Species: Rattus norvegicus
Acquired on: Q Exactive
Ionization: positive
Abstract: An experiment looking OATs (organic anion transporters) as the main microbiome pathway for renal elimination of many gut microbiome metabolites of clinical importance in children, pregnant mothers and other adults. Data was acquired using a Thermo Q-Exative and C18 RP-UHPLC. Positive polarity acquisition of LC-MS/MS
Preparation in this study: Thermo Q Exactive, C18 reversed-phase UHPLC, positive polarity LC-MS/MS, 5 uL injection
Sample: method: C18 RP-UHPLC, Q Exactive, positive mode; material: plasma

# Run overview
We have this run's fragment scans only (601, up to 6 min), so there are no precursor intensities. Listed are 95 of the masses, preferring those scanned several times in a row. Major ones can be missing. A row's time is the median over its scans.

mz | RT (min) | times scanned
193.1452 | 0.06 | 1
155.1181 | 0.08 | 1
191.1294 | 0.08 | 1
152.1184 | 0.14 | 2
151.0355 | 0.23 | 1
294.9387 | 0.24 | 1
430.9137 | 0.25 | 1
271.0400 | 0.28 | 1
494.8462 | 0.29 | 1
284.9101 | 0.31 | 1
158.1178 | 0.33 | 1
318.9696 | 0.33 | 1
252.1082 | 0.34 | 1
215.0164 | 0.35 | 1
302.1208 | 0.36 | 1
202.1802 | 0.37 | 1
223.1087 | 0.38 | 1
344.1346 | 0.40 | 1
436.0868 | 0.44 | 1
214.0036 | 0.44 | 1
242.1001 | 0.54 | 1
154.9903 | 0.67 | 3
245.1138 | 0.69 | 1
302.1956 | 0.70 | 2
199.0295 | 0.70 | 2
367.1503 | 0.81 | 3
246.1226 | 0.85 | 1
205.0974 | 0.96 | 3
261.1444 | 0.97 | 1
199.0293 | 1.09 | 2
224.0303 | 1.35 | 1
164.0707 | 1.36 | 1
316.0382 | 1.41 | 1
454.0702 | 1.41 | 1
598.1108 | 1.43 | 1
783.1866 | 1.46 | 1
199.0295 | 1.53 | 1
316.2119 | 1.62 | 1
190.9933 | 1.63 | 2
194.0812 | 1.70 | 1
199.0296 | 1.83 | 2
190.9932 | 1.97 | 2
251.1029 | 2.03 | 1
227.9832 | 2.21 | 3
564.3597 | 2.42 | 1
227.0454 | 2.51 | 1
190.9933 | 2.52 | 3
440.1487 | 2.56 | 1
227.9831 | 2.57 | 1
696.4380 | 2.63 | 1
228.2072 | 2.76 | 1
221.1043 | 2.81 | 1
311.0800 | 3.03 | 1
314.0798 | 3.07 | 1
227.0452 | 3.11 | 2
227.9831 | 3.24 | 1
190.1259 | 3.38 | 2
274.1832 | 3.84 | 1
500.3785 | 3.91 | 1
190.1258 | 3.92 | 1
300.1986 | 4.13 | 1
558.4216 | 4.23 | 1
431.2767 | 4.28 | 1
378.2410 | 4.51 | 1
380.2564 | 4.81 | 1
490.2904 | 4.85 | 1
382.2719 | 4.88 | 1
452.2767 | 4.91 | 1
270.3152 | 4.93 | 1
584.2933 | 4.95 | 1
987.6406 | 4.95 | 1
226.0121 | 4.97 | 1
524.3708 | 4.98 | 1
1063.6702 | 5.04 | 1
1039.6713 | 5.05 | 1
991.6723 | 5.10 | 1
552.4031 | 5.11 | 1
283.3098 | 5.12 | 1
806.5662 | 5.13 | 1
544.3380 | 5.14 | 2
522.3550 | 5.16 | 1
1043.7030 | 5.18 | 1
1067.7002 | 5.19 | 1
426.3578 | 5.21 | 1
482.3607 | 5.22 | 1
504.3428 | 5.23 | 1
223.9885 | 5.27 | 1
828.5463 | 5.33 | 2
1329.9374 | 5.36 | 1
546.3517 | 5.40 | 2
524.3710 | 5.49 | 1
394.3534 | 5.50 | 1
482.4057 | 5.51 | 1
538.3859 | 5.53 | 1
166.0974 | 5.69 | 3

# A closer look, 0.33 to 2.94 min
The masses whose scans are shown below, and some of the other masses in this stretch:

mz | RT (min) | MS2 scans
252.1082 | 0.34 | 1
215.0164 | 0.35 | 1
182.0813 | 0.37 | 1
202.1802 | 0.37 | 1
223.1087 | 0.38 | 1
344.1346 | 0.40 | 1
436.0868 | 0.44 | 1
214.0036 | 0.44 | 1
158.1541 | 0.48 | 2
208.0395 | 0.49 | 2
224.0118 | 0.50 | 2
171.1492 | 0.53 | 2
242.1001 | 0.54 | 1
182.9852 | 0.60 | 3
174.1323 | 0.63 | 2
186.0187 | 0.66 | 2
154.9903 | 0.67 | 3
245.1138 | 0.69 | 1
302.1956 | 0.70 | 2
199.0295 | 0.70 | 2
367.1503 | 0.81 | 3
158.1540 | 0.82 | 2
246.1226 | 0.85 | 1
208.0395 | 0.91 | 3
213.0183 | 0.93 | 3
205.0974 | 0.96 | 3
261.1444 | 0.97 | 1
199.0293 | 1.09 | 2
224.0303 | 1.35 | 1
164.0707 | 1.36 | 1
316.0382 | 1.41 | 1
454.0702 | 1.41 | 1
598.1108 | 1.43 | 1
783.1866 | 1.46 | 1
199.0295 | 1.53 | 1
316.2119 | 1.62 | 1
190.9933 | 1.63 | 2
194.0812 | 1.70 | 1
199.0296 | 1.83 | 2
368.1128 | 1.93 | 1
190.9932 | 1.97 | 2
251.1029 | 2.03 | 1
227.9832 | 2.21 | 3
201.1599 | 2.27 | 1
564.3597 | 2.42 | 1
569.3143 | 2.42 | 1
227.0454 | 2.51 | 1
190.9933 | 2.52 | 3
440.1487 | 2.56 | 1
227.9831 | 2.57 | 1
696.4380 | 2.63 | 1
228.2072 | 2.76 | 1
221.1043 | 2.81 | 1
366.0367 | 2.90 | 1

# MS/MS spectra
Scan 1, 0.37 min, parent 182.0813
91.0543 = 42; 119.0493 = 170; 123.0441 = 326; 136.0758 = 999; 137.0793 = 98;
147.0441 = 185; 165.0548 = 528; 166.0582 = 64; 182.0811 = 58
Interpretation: [M+H]+ of Tyrosine (C9H11NO3); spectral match. c1(CC(N)C(=O)O)ccc(O)cc1 Regioisomers cannot be ruled out by MS2. Belongs to Carboxylic acids and derivatives.
Peak assignments: 182.0811 = C9H12NO3+ precursor; 165.0548 = C9H9O3+ (loss of NH3); 147.0441 = C9H7O2+ (loss of H2O + NH3); 136.0758 = C8H10NO+ (loss of CH2O2); 123.0441 = C7H7O2+ (loss of C2H5NO); 119.0493 = C8H7O+ (loss of CH5NO2); 91.0543 = C7H7+ (loss of C2H5NO3)

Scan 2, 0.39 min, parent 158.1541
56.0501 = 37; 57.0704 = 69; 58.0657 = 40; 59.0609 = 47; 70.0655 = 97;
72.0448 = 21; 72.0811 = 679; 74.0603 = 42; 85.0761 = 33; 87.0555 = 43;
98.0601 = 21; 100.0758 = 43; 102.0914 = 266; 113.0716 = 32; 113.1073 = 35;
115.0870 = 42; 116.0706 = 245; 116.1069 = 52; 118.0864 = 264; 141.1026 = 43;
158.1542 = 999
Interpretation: Likely formula C9H19NO ([M+H]+, ion C9H20NO+).
Peak assignments: 158.1542 = C9H20NO+ precursor; 116.1069 = C6H14NO+ (loss of C3H6); 102.0914 = C5H12NO+ (loss of C4H8); 100.0758 = C5H10NO+ (loss of C4H10); 74.0603 = C3H8NO+ (loss of C6H12); 72.0811 = C4H10N+ (loss of C5H10O); 70.0655 = C4H8N+ (loss of C5H12O); 58.0657 = C3H8N+; 57.0704 = C4H9+; 56.0501 = C3H6N+

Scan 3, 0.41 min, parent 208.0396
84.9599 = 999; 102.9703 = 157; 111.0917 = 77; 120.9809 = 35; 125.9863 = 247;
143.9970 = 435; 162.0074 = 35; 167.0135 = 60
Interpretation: Probably not a sample metabolite as such: calcium adduct ion, CaC7H10N3O2+.

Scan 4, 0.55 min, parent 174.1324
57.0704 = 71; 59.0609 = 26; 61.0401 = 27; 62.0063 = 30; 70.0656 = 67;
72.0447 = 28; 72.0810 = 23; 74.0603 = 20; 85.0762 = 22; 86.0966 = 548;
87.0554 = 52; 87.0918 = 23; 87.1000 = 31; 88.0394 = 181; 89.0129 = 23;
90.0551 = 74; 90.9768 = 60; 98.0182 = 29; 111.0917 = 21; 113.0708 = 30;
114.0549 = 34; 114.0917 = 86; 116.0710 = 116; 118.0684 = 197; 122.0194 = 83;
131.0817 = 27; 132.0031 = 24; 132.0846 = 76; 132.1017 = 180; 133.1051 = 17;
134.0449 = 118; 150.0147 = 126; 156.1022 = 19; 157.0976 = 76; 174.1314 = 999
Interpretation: Mass differences fit C3H6 to 132.0846. Fragments with one fitting formula: 86.0966 C5H12N+, 70.0656 C4H8N+, 57.0704 C4H9+. Possible markers: 86.0966 (leucine or isoleucine immonium).

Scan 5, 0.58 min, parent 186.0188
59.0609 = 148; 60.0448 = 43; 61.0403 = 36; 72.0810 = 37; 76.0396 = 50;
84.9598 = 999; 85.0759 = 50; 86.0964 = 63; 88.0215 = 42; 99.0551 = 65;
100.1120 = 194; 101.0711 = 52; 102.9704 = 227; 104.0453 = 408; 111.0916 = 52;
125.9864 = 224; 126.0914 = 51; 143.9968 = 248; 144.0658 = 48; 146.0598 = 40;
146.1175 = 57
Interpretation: Best ion formula, uncertain: C10H4NO3+. May be an in-source fragment. Much of the strong signal is not assigned to this ion.

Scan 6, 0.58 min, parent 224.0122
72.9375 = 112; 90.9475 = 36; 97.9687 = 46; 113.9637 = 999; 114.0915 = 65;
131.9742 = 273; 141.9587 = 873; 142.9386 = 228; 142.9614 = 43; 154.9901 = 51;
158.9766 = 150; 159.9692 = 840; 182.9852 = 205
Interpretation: Likely inorganic or metal-containing ion.

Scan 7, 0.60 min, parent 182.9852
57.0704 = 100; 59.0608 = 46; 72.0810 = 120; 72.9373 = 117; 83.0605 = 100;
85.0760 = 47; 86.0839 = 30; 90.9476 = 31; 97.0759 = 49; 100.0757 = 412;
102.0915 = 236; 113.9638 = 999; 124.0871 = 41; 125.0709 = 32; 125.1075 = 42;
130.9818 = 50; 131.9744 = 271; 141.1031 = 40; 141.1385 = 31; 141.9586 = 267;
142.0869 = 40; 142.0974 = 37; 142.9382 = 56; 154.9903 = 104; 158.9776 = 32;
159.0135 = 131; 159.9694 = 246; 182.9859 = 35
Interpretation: Likely inorganic or metal-containing ion. This scan alone may not settle the call.

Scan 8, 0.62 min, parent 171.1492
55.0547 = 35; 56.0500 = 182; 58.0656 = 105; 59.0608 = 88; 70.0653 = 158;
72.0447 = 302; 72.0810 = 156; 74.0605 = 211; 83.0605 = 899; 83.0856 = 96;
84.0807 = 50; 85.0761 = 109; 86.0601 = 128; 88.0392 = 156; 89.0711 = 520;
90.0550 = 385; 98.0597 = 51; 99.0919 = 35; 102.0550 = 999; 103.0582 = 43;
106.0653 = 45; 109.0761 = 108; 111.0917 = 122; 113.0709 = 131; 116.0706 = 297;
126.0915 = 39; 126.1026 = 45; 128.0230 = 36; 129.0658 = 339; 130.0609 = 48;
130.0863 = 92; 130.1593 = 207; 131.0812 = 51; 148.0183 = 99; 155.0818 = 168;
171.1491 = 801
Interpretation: Likely formula C9H18N2O ([M+H]+, ion C9H19N2O+). This scan alone may not settle the call.
Peak assignments: 171.1491 = C9H19N2O+ precursor; 113.0709 = C5H9N2O+ (loss of C4H10); 111.0917 = C6H11N2+ (loss of C3H8O); 109.0761 = C6H9N2+; 98.0597 = C5H8NO+ (loss of C4H11N); 89.0711 = C3H9N2O+ (loss of C6H10); 86.0601 = C4H8NO+ (loss of C5H11N); 85.0761 = C4H9N2+ (loss of C5H10O); 84.0807 = C5H10N+ (loss of C4H9NO); 83.0856 = C6H11+ (loss of C3H8N2O); 83.0605 = C4H7N2+ (loss of C5H12O); 74.0605 = C3H8NO+ (loss of C6H11N); 72.0810 = C4H10N+ (loss of C5H9NO); 72.0447 = C3H6NO+ (loss of C6H13N); 70.0653 = C4H8N+; 59.0608 = C2H7N2+; 58.0656 = C3H8N+; 56.0500 = C3H6N+

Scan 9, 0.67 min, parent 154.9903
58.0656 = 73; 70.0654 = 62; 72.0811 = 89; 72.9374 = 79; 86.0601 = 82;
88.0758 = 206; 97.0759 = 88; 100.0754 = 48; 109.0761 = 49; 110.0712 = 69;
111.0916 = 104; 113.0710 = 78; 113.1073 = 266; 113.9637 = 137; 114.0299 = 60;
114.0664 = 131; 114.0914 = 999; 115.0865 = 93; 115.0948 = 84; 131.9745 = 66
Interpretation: Probably not a sample metabolite as such: iron adduct ion, FeC4H7N2O+. This scan alone may not settle the call.

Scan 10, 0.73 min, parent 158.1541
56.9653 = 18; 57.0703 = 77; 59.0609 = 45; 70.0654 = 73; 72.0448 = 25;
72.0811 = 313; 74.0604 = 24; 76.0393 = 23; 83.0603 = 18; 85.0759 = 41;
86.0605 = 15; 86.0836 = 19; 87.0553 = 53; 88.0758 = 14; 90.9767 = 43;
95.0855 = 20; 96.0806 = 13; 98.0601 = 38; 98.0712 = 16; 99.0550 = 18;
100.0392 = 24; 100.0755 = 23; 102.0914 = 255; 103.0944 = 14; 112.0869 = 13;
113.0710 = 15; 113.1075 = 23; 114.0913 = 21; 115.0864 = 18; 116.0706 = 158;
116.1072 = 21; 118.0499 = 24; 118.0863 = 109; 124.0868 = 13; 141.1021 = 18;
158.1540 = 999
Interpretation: Likely formula C9H19NO ([M+H]+, ion C9H20NO+).
Peak assignments: 158.1540 = C9H20NO+ precursor; 116.1072 = C6H14NO+ (loss of C3H6); 114.0913 = C6H12NO+ (loss of C3H8); 102.0914 = C5H12NO+ (loss of C4H8); 100.0755 = C5H10NO+ (loss of C4H10); 96.0806 = C6H10N+; 95.0855 = C7H11+; 88.0758 = C4H10NO+ (loss of C5H10); 86.0605 = C4H8NO+ (loss of C5H12); 74.0604 = C3H8NO+ (loss of C6H12); 72.0811 = C4H10N+ (loss of C5H10O); 72.0448 = C3H6NO+ (loss of C6H14); 70.0654 = C4H8N+ (loss of C5H12O); 57.0703 = C4H9+

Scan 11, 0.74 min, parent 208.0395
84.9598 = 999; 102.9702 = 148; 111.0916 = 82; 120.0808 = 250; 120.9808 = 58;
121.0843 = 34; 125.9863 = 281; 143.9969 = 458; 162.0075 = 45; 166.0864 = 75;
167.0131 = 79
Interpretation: Likely inorganic or metal-containing ion.

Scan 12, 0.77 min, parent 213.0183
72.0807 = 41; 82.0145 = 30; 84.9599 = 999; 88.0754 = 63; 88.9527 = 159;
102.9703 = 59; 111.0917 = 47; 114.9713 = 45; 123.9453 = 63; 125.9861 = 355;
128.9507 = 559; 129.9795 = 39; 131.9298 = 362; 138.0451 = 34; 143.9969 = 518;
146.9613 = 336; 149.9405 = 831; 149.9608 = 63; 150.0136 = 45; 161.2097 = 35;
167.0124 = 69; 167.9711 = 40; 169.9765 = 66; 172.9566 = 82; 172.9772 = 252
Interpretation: Likely inorganic or metal-containing ion.

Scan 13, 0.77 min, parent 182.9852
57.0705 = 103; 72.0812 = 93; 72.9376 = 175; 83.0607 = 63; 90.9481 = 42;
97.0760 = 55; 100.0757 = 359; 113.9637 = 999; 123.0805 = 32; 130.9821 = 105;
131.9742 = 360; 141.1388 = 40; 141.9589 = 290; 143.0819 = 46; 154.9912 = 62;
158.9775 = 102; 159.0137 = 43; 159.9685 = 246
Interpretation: Likely inorganic or metal-containing ion.

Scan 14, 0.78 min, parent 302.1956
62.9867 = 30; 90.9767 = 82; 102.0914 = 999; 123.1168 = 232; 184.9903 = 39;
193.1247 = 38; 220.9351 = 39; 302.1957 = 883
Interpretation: [M+H]+ of C15H27NO5; best candidate, uncertain: CC1(C)CC(OC(=O)CCC(=O)O)CC(C)(C)N1CCO.
Candidates for C15H27NO5 [M+H]+, with the chance of each: CC1(C)CC(OC(=O)CCC(=O)O)CC(C)(C)N1CCO, p=0.62; CC1(C)CC(O)CC(C)(C)N1CCOC(=O)CCC(=O)O, p=0.05; CCON1C(C)(C)CC(OC(=O)CCC(=O)O)CC1(C)C, p=0.04; CC(O)N1C(C)(C)CC(OC(=O)CCC(=O)O)CC1(C)C, p=0.03; not listed, p=0.26
Peak assignments: 302.1957 = C15H28NO5+ precursor; 123.1168 = C9H15+; 102.0914 = C5H12NO+

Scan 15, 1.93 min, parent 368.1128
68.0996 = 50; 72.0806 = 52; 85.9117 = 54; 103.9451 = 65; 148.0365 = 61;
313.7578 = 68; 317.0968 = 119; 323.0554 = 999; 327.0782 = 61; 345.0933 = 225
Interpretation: Mass differences fit C2H7N to 323.0554. Tentative formulas, best first: C20H18NO6+, score 0.65. If C20H18NO6+: assigned ions: 323.0554 C18H11O6+, 72.0806 C4H10N+.

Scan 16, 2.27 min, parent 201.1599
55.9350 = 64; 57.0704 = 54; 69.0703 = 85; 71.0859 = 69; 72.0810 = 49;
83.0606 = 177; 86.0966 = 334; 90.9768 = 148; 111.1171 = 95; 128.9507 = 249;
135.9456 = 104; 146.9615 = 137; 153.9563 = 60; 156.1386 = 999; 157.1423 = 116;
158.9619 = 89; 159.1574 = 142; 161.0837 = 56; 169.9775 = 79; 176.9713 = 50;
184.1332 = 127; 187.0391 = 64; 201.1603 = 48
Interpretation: Best ion formula, uncertain: C10H21N2O2+. This spectrum alone may not be enough to confirm it.
Peak assignments: 201.1603 = C10H21N2O2+ precursor; 184.1332 = C10H18NO2+ (loss of NH3); 156.1386 = C9H18NO+ (loss of CH3NO); 111.1171 = C8H15+ (loss of C2H6N2O2); 86.0966 = C5H12N+; 83.0606 = C4H7N2+; 72.0810 = C4H10N+; 71.0859 = C5H11+; 69.0703 = C5H9+; 57.0704 = C4H9+

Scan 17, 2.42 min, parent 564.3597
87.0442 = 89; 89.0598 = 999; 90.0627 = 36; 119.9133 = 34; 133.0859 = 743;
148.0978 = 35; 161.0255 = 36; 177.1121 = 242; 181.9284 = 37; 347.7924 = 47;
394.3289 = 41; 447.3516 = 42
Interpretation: C24H50O13, seen as [M+NH4]+; assigned to dodecaethylene glycol, OCCOCCOCCOCCOCCOCCOCCOCCOCCOCCOCCOCCO. Likely class: Organooxygen compounds.
Candidates for C24H50O13 [M+NH4]+, with the chance of each: dodecaethylene glycol, OCCOCCOCCOCCOCCOCCOCCOCCOCCOCCOCCOCCO, p=0.95; not listed, p=0.05
Peak assignments: 177.1121 = C8H17O4+ from *CCOCCOCCOCCO; 133.0859 = C6H13O3+ from *CCOCCOCCO; 89.0598 = C4H9O2+ from *CCOCCO; 87.0442 = C4H7O2+

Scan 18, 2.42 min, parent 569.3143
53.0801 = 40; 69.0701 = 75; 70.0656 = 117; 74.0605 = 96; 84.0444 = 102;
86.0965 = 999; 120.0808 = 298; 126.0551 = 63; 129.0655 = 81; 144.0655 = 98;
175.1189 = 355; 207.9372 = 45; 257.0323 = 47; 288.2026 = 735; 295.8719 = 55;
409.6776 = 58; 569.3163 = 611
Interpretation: Comes out with scan 17, and together they fit one molecule, C24H50O13, as [M+NH4]+ there and [M+Na]+ here. Without that clue: Fragments with one fitting formula: 144.0655 C6H10NO3+, 129.0655 C5H9N2O2+, 126.0551 C6H8NO2+, 120.0808 C8H10N+, 86.0965 C5H12N+, 84.0444 C4H6NO+, 74.0605 C3H8NO+, 70.0656 C4H8N+, 69.0701 C5H9+. Possible markers: 120.0808 (phenylalanine immonium), 86.0965 (leucine or isoleucine immonium).

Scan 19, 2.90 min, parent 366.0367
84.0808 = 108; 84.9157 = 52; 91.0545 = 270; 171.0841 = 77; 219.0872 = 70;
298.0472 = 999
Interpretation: Fragments with one fitting formula: 91.0545 C7H7+, 84.0808 C5H10N+. Possible markers: 91.0545 (benzyl or tropylium).

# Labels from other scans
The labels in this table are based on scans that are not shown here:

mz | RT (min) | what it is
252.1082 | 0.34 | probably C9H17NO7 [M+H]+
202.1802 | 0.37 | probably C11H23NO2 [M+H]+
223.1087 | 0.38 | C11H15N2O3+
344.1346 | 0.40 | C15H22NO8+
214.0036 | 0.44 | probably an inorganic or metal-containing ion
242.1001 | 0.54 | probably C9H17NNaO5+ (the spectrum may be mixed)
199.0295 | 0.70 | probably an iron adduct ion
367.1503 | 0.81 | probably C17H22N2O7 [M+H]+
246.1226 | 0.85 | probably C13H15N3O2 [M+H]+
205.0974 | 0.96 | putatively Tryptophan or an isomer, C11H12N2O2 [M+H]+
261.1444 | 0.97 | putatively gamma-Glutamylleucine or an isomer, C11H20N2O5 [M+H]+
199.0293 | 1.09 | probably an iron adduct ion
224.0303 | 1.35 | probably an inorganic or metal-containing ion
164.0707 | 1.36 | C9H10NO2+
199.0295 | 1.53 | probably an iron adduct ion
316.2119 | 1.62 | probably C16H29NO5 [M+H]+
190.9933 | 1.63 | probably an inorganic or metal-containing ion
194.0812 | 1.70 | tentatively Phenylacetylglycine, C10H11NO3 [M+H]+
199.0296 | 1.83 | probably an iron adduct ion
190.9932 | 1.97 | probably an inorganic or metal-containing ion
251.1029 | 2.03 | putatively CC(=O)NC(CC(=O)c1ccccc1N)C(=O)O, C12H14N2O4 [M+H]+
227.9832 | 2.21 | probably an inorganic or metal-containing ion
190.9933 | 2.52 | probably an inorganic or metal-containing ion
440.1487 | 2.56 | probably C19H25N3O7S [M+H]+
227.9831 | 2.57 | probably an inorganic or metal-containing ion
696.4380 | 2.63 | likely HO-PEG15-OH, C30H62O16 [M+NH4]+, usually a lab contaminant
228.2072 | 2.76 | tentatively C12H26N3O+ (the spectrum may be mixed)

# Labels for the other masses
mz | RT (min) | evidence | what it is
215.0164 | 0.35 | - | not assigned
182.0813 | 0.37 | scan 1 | putatively Tyrosine, C9H11NO3 [M+H]+
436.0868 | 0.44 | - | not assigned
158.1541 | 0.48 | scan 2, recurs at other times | probably C9H19NO [M+H]+ (perhaps background, or a peak's tail)
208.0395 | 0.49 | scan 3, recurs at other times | probably a calcium adduct ion (perhaps background, or a peak's tail)
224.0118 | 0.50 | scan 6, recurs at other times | probably an inorganic or metal-containing ion (perhaps background, or a peak's tail)
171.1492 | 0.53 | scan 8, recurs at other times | probably C9H18N2O [M+H]+ (perhaps background, or a peak's tail)
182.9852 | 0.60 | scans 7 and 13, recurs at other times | probably an inorganic or metal-containing ion (perhaps background, or a peak's tail)
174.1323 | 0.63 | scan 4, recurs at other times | not assigned (perhaps background, or a peak's tail)
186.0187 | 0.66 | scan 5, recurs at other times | tentatively C10H4NO3+ (the spectrum may be mixed) (perhaps background, or a peak's tail)
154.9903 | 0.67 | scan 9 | probably an iron adduct ion
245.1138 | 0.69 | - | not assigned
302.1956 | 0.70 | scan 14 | tentatively CC1(C)CC(OC(=O)CCC(=O)O)CC(C)(C)N1CCO, C15H27NO5 [M+H]+, usually a lab contaminant
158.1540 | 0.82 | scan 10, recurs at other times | probably C9H19NO [M+H]+ (perhaps background, or a peak's tail)
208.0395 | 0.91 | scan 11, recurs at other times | probably an inorganic or metal-containing ion (perhaps background, or a peak's tail)
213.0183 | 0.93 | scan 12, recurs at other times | probably an inorganic or metal-containing ion (perhaps background, or a peak's tail)
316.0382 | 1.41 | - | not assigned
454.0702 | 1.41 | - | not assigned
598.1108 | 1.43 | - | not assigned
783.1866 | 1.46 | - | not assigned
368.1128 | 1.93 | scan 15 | not assigned
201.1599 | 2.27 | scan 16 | tentatively C10H21N2O2+
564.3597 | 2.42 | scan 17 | dodecaethylene glycol, C24H50O13 [M+NH4]+, usually a lab contaminant
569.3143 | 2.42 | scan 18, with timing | probably [M+Na]+ of the molecule that gives 564.3597 (dodecaethylene glycol), usually a lab contaminant
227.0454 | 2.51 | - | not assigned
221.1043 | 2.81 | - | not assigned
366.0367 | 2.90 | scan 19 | not assigned

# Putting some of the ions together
- At 2.42 min, 2 masses probably come from one molecule, dodecaethylene glycol (C24H50O13), usually a lab contaminant: 564.3597 [M+NH4]+ and 569.3143 [M+Na]+.